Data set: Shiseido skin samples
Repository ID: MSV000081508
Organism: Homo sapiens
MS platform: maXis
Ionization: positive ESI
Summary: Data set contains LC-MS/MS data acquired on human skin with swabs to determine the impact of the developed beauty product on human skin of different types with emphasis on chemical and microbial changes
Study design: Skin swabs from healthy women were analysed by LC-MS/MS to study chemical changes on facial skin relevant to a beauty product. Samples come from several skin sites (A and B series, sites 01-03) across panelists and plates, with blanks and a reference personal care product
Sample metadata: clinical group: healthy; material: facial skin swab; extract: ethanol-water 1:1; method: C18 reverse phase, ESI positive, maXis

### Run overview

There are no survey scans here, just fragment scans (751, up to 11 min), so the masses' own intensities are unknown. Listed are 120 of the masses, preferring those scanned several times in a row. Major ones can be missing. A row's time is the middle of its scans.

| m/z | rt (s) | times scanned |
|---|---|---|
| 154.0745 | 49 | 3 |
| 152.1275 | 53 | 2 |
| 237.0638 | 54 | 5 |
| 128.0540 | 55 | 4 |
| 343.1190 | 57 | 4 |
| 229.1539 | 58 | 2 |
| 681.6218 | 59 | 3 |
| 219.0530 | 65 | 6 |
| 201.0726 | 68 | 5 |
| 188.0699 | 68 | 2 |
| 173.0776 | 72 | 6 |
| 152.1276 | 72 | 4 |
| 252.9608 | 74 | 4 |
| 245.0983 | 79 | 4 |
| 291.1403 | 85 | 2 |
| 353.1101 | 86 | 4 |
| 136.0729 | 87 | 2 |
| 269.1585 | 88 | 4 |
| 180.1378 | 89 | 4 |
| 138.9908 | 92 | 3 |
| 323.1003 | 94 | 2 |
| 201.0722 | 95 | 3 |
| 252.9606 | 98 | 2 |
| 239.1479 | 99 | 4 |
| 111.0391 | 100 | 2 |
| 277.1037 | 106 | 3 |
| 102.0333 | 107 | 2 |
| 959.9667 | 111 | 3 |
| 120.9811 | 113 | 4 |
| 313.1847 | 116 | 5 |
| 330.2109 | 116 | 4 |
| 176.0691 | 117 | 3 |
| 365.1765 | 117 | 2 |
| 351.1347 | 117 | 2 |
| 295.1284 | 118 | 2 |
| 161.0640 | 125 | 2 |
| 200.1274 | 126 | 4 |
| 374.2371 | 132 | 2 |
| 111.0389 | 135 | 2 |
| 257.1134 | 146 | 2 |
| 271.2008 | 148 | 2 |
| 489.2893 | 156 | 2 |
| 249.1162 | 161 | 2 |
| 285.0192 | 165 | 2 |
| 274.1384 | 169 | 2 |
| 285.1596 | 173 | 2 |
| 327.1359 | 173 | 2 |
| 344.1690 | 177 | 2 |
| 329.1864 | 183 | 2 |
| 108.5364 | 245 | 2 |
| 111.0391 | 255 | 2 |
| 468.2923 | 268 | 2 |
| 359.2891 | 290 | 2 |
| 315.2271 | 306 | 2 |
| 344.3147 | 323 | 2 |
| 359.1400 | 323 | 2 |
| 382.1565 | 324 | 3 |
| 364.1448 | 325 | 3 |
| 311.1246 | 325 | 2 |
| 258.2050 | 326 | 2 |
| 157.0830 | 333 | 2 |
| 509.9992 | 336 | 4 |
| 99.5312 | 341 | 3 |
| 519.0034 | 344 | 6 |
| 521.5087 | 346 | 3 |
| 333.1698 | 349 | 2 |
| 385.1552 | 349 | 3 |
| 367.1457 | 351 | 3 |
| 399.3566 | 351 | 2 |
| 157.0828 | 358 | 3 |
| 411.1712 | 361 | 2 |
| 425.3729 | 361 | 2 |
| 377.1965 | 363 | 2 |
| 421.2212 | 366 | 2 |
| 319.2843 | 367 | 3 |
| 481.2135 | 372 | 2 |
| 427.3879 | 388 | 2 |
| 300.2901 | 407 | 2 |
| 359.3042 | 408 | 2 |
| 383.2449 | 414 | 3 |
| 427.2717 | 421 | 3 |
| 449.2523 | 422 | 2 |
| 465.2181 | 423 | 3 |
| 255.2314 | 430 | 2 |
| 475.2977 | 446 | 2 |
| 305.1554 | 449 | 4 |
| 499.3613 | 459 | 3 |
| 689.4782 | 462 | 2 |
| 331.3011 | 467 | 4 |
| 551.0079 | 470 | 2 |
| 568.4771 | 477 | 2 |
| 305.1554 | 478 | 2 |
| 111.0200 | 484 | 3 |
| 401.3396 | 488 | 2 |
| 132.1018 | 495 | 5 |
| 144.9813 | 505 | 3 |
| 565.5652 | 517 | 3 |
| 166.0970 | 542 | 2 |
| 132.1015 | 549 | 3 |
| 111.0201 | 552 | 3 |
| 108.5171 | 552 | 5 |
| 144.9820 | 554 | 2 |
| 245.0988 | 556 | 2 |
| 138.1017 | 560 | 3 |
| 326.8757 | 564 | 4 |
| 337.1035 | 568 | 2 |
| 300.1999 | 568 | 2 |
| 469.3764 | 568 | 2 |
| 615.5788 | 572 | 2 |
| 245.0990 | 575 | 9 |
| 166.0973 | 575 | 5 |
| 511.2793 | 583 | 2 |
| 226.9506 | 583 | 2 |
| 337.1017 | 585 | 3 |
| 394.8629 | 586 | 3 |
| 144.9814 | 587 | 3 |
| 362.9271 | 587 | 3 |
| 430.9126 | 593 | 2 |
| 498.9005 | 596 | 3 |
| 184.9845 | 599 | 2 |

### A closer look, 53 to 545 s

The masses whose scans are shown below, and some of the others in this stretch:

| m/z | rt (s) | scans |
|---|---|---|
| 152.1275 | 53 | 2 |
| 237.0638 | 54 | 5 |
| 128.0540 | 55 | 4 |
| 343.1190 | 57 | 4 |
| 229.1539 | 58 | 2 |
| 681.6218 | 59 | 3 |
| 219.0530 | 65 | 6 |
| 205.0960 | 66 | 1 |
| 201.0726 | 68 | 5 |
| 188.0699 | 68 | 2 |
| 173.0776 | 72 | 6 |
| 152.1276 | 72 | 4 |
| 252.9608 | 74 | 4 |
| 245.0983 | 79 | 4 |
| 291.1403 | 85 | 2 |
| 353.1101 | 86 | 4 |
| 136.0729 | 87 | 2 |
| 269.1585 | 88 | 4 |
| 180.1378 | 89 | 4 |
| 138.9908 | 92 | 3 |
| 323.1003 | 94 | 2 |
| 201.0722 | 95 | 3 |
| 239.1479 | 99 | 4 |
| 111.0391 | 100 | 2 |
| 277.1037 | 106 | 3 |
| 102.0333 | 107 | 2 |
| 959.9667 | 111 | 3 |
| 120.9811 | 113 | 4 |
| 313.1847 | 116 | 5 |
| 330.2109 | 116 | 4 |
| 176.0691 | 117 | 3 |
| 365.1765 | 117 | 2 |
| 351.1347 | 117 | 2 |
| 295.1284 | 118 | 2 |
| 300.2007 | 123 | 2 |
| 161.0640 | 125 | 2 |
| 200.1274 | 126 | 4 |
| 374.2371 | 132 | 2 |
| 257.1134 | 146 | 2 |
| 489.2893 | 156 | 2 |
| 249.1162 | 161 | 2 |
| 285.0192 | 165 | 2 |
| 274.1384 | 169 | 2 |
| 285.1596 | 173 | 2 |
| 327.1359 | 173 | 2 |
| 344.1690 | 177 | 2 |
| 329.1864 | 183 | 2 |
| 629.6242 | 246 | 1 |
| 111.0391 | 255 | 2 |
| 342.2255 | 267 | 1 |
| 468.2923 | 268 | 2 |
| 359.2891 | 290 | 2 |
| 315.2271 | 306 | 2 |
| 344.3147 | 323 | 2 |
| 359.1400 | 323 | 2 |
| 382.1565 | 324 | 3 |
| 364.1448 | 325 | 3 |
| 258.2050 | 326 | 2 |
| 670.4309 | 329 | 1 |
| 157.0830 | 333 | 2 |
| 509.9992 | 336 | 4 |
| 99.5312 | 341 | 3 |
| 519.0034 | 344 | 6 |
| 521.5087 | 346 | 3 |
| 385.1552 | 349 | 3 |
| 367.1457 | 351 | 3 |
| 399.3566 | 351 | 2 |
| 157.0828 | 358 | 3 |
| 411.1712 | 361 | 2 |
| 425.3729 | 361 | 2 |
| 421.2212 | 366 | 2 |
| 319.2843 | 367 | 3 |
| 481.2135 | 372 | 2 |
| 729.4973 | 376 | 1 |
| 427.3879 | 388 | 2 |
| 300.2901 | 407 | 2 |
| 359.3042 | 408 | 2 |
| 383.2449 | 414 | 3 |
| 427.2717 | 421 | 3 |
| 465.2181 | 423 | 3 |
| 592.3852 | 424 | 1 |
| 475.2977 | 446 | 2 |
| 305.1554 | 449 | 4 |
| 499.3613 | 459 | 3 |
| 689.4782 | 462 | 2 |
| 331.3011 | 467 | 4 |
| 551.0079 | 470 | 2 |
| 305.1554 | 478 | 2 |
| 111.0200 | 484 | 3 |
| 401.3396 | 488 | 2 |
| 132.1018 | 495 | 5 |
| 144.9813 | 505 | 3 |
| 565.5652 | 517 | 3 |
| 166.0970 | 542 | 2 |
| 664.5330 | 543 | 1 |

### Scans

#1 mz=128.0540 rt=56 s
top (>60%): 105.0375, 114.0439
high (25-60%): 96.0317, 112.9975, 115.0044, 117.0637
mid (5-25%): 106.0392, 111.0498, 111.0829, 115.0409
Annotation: Tentative composition C6H10NS+. A better scan would help confirm this. Some main peaks are unassigned, so the spectrum may be mixed.

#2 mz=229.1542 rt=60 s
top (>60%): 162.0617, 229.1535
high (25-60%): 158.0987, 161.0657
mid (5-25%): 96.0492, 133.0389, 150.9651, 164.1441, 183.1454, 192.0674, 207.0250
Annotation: Tentative composition C11H21N2O3+. A better scan would help confirm this. Some main peaks are unassigned, so the spectrum may be mixed.

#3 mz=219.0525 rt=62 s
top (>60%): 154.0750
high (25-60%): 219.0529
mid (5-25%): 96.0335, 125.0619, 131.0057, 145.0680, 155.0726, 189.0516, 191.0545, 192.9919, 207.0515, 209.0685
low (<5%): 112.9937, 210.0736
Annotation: Reads as calcium adduct ion (CaC7H15O5+). A better scan would help confirm this. Estimated probability 0.86.

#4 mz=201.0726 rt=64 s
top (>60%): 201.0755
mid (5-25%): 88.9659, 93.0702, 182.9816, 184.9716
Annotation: Reads as inorganic or metal-containing ion. A better scan would help confirm this. Estimated probability 0.77.

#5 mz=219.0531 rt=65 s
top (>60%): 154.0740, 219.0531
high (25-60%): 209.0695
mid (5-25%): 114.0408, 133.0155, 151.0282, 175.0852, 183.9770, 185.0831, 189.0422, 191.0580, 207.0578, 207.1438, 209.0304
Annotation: Reads as calcium adduct ion (CaC7H15O5+). A better scan would help confirm this. Estimated probability 0.90.

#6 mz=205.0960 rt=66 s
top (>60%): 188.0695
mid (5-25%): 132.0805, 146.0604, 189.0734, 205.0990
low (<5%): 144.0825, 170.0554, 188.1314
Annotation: [M+H]+ of C11H12N2O2, probably Tryptophan, NC(Cc1c[nH]c2ccccc12)C(=O)O. Estimated probability 0.82. Class: Indoles and derivatives.
Candidates for C11H12N2O2 [M+H]+, with the chance of each:
  Tryptophan, NC(Cc1c[nH]c2ccccc12)C(=O)O: 82%
  not listed: 18%

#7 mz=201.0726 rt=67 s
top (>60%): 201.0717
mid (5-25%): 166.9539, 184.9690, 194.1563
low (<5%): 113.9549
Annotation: Reads as inorganic or metal-containing ion. A better scan would help confirm this. Estimated probability 0.72.

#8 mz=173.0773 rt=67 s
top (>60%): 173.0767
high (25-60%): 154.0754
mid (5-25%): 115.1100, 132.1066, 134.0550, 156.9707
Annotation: Tentative composition C6H14NaO4+. Another ion of the same compound would help confirm this.

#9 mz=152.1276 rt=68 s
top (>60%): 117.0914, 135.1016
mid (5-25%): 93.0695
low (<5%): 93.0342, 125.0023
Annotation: C6H18NO3+; most likely C6H14O3 as [M+NH4]+. No structure assigned. A better scan would help confirm this. Estimated probability 0.90.
Candidates for C6H14O3 [M+NH4]+, with the chance of each:
  1,1'-oxydi-2-propanol, CC(O)COCC(C)O: 12%
  2-(2-Ethoxyethoxy)ethanol, CCOCCOCCO: 9%
  not listed: 79%

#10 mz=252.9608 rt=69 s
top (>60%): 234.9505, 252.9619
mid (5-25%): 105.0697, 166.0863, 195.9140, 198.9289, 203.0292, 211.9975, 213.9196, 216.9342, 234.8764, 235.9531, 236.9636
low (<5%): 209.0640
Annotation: Reads as inorganic or metal-containing ion. Estimated probability 0.80.

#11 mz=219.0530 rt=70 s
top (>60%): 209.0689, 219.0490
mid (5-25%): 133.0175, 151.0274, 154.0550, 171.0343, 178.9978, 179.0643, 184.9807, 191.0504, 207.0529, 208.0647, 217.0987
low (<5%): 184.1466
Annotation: Reads as calcium adduct ion (CaC7H15O5+). A better scan would help confirm this. Estimated probability 0.88.

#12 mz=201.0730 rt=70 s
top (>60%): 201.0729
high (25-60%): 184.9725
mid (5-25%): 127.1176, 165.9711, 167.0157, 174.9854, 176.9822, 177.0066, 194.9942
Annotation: Reads as inorganic or metal-containing ion. A better scan would help confirm this. Estimated probability 0.78.

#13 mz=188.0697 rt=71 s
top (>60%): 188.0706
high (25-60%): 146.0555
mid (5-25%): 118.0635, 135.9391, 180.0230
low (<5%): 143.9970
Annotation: Comes out with scan 6, and the two masses fit one molecule, C11H12N2O2, as [M+H]+ there and [M+H-NH3]+ here. The ion is then C11H10NO2+.

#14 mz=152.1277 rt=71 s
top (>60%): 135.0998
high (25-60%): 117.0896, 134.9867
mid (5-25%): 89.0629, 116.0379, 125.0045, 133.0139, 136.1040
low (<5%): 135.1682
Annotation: Ion formula C6H18NO3+; adduct and structure open. A better scan would help confirm this.

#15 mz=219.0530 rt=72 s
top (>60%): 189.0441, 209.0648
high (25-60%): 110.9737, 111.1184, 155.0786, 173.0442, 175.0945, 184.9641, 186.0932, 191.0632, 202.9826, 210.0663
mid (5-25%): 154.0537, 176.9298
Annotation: Reads as calcium adduct ion (CaC7H15O5+). A better scan would help confirm this. Estimated probability 0.87.

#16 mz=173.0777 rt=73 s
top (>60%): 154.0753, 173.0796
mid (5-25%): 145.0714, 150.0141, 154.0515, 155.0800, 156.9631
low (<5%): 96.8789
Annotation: Tentative composition C6H14NaO4+. Another ion of the same compound would help confirm this.

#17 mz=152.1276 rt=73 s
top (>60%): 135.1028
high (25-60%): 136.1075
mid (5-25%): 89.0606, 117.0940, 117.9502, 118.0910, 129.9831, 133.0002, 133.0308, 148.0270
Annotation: Tentative composition C6H18NO3+.

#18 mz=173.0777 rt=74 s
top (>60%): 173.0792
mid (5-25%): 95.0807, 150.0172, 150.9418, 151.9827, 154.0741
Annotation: Tentative composition C6H14NaO4+. Another ion of the same compound would help confirm this.

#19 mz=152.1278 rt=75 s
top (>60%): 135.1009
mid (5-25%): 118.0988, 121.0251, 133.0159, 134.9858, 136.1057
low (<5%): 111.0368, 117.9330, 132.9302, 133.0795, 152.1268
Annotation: C6H18NO3+; most likely C6H14O3 as [M+NH4]+. No structure assigned. A better scan would help confirm this. Estimated probability 0.92.
Candidates for C6H14O3 [M+NH4]+, with the chance of each:
  1,1'-oxydi-2-propanol, CC(O)COCC(C)O: 12%
  2-(2-Ethoxyethoxy)ethanol, CCOCCOCCO: 9%
  not listed: 79%

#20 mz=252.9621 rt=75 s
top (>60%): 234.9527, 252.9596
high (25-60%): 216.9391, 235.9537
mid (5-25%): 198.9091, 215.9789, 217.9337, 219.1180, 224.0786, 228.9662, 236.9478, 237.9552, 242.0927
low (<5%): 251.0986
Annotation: Reads as inorganic or metal-containing ion. Estimated probability 0.80.

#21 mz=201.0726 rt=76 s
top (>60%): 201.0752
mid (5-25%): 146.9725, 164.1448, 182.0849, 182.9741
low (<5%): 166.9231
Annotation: Reads as inorganic or metal-containing ion. A better scan would help confirm this. Estimated probability 0.70.

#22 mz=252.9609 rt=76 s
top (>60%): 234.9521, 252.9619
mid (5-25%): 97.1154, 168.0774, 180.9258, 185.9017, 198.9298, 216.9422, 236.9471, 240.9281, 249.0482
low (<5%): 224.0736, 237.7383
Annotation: Reads as inorganic or metal-containing ion. Estimated probability 0.80.

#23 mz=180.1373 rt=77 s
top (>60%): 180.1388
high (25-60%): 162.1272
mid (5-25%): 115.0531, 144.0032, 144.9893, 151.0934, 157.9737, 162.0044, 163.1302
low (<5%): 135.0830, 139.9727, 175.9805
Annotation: Ion formula C11H18NO+; adduct and structure open.

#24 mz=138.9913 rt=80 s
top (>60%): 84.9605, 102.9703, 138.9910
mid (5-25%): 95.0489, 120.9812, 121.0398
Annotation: Reads as calcium adduct ion (CaCH7O5+). Estimated probability 0.79.

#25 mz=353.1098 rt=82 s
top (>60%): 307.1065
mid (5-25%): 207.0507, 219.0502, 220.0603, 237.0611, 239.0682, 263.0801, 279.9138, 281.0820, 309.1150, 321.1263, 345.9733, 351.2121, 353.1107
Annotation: Tentative composition C19H17N2O5+. A better scan would help confirm this. Estimated probability 0.72.

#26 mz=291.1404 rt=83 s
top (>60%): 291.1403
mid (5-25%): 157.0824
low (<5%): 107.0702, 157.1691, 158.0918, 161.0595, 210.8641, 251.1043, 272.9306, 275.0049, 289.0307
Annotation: C11H24NaO7+; most likely C11H24O7 as [M+Na]+. No structure assigned. Another ion of the same compound would help confirm this. Estimated probability 0.85.

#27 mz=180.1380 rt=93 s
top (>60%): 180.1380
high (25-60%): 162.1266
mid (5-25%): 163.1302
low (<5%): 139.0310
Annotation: Ion formula C11H18NO+; adduct and structure open. Estimated probability 1.00.

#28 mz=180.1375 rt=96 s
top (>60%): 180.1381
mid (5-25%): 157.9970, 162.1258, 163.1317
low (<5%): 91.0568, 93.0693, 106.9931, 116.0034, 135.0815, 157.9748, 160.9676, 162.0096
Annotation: Ion formula C11H18NO+; adduct and structure open.

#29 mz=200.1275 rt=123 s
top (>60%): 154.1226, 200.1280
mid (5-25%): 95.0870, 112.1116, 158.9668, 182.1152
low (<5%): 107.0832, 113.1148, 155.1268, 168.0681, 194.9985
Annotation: C10H18NO3+; most likely C10H17NO3 as [M+H]+. No structure assigned. Estimated probability 0.97.
Candidates for C10H17NO3 [M+H]+, with the chance of each:
  4-(acetamidomethyl)cyclohexane-1-carboxylic acid, CC(=O)NCC1CCC(C(=O)O)CC1: 27%
  1-acetamido-4-methylcyclohexane-1-carboxylic acid, CC(=O)NC1(C(=O)O)CCC(C)CC1: 7%
  2-acetamido-2-cyclohexylacetic acid, CC(=O)NC(C(=O)O)C1CCCCC1: 6%
  not listed: 60%

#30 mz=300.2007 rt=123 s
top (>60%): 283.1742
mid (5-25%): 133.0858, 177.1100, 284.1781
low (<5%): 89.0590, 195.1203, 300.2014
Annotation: Best structure, with high confidence: Hexaethylene glycol, OCCOCCOCCOCCOCCOCCO (C12H26O7, [M+NH4]+). Estimated probability 0.96.
Candidates for C12H26O7 [M+NH4]+, with the chance of each:
  Hexaethylene glycol, OCCOCCOCCOCCOCCOCCO: 96%
  not listed: 4%

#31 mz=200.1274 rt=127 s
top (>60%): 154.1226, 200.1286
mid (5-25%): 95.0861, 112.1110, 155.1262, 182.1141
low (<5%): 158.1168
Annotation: C10H18NO3+; most likely C10H17NO3 as [M+H]+. No structure assigned. Estimated probability 0.98. Class: Carboxylic acids and derivatives.
Candidates for C10H17NO3 [M+H]+, with the chance of each:
  4-(acetamidomethyl)cyclohexane-1-carboxylic acid, CC(=O)NCC1CCC(C(=O)O)CC1: 27%
  1-acetamido-4-methylcyclohexane-1-carboxylic acid, CC(=O)NC1(C(=O)O)CCC(C)CC1: 7%
  2-acetamido-2-cyclohexylacetic acid, CC(=O)NC(C(=O)O)C1CCCCC1: 6%
  not listed: 60%

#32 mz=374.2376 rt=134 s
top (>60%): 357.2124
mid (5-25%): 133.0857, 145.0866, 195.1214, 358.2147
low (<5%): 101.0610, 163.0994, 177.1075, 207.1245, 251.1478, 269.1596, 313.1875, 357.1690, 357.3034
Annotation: C15H36NO9+; most likely C15H32O9 as [M+NH4]+. No structure assigned. Estimated probability 0.95. Class: Glycerolipids.
Candidates for C15H32O9 [M+NH4]+, with the chance of each:
  OCCOCCOCCOCCOCC(O)COCCOCCO (in silico): 6%
  1,3-bis[2-[2-(2-hydroxyethoxy)ethoxy]ethoxy]propan-2-ol, OCCOCCOCCOCC(O)COCCOCCOCCO: 5%
  OCCOCCOCCOCCOCCOCC(O)COCCO (in silico): 3%
  not listed: 86%

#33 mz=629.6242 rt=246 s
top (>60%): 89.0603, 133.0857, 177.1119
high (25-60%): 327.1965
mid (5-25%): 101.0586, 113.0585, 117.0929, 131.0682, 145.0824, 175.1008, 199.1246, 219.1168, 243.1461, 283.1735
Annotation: Small ions: 117.0929 C6H13O2+, 89.0603 C4H9O2+. Commonly read as 89.0603 (polyethylene glycol unit), though other structures fit.

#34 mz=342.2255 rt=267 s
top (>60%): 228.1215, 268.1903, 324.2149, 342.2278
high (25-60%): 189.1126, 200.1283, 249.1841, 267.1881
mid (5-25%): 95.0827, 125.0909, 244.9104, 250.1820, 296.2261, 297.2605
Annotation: Tentative formulas, best first: C18H32NO5+ 0.81. Top candidate: [M+H]+ of C18H31NO5. Precursor loses H2O to 324.2149.

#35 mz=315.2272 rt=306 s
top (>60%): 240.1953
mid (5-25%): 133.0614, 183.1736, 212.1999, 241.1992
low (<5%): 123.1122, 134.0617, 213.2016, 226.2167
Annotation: C16H31N2O4+; most likely C16H30N2O4 as [M+H]+. No structure assigned. Estimated probability 0.93.
Candidates for C16H30N2O4 [M+H]+, with the chance of each:
  2-[[2-(dodecanoylamino)acetyl]amino]acetic acid, CCCCCCCCCCCC(=O)NCC(=O)NCC(=O)O: 44%
  not listed: 56%

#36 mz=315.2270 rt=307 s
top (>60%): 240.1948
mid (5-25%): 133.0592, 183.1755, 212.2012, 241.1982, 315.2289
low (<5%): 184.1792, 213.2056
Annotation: C16H31N2O4+; most likely C16H30N2O4 as [M+H]+. No structure assigned. A better scan would help confirm this. Estimated probability 0.91.
Candidates for C16H30N2O4 [M+H]+, with the chance of each:
  2-[[2-(dodecanoylamino)acetyl]amino]acetic acid, CCCCCCCCCCCC(=O)NCC(=O)NCC(=O)O: 40%
  not listed: 60%

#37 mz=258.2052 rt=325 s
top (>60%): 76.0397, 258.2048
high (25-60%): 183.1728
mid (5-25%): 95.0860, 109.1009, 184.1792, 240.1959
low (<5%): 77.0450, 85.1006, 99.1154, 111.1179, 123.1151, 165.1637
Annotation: Formula C14H27NO3, ion [M+H]+. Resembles N-Lauroylglycine (CCCCCCCCCCCC(=O)NCC(=O)O) but not peak for peak; possibly an isomer. The spectrum does not place double bonds or branches.

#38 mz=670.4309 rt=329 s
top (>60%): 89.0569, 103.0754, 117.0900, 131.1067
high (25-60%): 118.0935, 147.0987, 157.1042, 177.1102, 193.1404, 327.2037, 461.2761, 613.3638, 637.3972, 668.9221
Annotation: Not annotated.

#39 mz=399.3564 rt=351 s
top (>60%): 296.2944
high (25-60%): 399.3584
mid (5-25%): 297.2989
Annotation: Tentatively pendecamaine, CCCCCCCCCCCCCCCC(=O)NCCC[N+](C)(C)CC(=O)[O-] or a related isomer (C23H46N2O3, [M+H]+). Estimated probability 0.50.
Candidates for C23H46N2O3 [M+H]+, with the chance of each:
  pendecamaine, CCCCCCCCCCCCCCCC(=O)NCCC[N+](C)(C)CC(=O)[O-]: 29%
  not listed: 71%

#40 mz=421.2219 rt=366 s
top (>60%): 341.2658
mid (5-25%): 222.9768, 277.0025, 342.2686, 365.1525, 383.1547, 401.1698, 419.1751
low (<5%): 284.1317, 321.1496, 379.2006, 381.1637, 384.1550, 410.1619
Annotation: C18H38NaO7S+; most likely C18H38O7S as [M+Na]+. No structure assigned. Estimated probability 0.93.
Candidates for C18H38O7S [M+Na]+, with the chance of each:
  2-[2-(2-dodecoxyethoxy)ethoxy]ethyl hydrogen sulfate, CCCCCCCCCCCCOCCOCCOCCOS(=O)(=O)O: 51%
  not listed: 49%

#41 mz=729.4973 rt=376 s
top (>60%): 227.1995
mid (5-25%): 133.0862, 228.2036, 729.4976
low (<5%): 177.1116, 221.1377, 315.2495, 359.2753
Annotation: [M+H]+ of C36H72O14; probably CCCCCCCCCCCC(=O)OCCOCCOCCOCCOCCOCCOCCOCCOCCOCCOCCOCCO or a near isomer. Estimated probability 0.74. Class: Fatty Acyls.

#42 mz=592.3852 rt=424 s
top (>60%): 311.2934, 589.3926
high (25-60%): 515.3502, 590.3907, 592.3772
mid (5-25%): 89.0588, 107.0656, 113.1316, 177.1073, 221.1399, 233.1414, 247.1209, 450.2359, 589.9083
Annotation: Small ions: 113.1316 C8H17+, 89.0588 C4H9O2+.

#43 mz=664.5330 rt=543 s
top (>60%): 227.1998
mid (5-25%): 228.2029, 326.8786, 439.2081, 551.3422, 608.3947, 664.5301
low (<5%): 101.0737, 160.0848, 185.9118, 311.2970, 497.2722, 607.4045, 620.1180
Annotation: Tentative formulas, best first: C36H75NO7P+ 0.09.

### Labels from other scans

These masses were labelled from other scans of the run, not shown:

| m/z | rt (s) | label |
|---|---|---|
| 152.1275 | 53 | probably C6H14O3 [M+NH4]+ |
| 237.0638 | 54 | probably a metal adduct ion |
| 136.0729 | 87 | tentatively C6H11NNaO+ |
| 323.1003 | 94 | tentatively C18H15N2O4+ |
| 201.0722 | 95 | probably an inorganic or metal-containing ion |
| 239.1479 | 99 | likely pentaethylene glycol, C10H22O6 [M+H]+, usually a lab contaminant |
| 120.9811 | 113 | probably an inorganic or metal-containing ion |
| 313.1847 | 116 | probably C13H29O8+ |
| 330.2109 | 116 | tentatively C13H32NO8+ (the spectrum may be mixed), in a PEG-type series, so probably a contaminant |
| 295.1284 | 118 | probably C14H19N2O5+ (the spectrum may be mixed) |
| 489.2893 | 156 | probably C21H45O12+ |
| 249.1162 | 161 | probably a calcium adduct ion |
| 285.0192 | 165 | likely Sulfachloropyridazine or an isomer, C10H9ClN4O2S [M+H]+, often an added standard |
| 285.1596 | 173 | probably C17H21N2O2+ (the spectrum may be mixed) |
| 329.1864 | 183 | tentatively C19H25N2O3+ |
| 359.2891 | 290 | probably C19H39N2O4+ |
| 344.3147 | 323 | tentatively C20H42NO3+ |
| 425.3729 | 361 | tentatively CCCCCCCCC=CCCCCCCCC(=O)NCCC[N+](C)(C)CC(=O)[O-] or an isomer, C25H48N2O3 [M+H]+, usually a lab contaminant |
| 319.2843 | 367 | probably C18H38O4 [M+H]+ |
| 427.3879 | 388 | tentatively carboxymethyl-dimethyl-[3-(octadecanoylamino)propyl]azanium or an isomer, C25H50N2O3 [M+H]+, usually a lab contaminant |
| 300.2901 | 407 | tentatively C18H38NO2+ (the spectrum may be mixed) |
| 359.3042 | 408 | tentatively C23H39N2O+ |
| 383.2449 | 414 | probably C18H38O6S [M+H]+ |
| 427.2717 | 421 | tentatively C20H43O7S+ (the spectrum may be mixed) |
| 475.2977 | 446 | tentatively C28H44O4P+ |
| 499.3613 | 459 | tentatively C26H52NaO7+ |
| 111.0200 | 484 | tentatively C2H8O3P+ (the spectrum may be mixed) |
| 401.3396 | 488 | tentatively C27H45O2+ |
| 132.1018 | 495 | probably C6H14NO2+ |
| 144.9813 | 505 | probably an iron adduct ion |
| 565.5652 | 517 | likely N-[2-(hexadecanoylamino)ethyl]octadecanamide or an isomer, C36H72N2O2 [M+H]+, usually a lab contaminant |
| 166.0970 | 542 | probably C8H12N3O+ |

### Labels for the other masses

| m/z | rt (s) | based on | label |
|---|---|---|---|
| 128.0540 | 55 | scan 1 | tentatively C6H10NS+ (the spectrum may be mixed) |
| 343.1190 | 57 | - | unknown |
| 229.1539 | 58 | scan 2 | tentatively C11H21N2O3+ (the spectrum may be mixed) |
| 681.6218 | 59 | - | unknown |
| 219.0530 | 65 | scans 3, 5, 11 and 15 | probably a calcium adduct ion |
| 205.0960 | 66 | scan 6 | likely Tryptophan, C11H12N2O2 [M+H]+ |
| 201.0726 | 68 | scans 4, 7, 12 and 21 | probably an inorganic or metal-containing ion |
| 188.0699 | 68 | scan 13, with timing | probably [M+H-NH3]+ of the molecule that gives 205.0960 (likely Tryptophan) |
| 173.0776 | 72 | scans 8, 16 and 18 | tentatively C6H14NaO4+ |
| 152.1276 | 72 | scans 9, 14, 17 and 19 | probably C6H14O3 [M+NH4]+ |
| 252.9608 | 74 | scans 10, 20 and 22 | probably an inorganic or metal-containing ion |
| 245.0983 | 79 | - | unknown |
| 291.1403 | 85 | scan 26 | probably C11H24O7 [M+Na]+ |
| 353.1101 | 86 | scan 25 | tentatively C19H17N2O5+ |
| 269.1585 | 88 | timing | probably [M+H]+ of the molecule that gives 291.1403 (C11H24O7) |
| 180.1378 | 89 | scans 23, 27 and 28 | probably C11H18NO+ |
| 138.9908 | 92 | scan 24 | probably a calcium adduct ion |
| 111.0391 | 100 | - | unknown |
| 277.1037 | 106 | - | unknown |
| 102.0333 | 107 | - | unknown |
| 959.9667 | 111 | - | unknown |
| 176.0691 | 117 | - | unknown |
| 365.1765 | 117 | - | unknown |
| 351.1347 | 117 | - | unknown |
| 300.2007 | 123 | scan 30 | Hexaethylene glycol, C12H26O7 [M+NH4]+, usually a lab contaminant |
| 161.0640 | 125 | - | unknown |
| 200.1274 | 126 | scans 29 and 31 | probably C10H17NO3 [M+H]+ |
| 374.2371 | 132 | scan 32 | probably C15H32O9 [M+NH4]+, in a PEG-type series, so probably a contaminant |
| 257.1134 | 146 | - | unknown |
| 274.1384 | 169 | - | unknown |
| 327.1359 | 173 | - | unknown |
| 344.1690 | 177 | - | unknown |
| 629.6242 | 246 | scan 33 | unknown |
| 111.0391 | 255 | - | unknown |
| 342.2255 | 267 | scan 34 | unknown |
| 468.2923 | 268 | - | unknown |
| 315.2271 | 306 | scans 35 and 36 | probably C16H30N2O4 [M+H]+ |
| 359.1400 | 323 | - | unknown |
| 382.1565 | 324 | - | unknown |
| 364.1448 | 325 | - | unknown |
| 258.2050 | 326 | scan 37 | tentatively N-Lauroylglycine or an isomer, C14H27NO3 [M+H]+ |
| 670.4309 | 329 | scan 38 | unknown |
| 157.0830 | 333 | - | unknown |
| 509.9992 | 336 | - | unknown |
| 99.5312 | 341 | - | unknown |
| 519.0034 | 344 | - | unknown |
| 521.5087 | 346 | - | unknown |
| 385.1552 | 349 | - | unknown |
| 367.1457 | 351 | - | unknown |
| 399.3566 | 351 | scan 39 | tentatively pendecamaine or an isomer, C23H46N2O3 [M+H]+, usually a lab contaminant |
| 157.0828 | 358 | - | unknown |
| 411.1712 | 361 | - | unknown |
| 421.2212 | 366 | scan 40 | probably C18H38O7S [M+Na]+ |
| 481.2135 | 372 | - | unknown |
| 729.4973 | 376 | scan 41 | likely CCCCCCCCCCCC(=O)OCCOCCOCCOCCOCCOCCOCCOCCOCCOCCOCCOCCO or an isomer, C36H72O14 [M+H]+, usually a lab contaminant |
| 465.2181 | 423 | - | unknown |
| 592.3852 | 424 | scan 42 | unknown |
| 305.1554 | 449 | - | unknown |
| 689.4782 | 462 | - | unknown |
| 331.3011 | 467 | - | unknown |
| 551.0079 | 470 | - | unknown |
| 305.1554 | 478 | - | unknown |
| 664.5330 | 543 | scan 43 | unknown |

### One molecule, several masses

- At 66 s, 2 masses probably come from one molecule, likely Tryptophan (C11H12N2O2): 205.0960 [M+H]+ and 188.0699 [M+H-NH3]+.
- At 85 s, 2 masses probably come from one molecule, C11H24O7: 291.1403 [M+Na]+ and 269.1585 [M+H]+.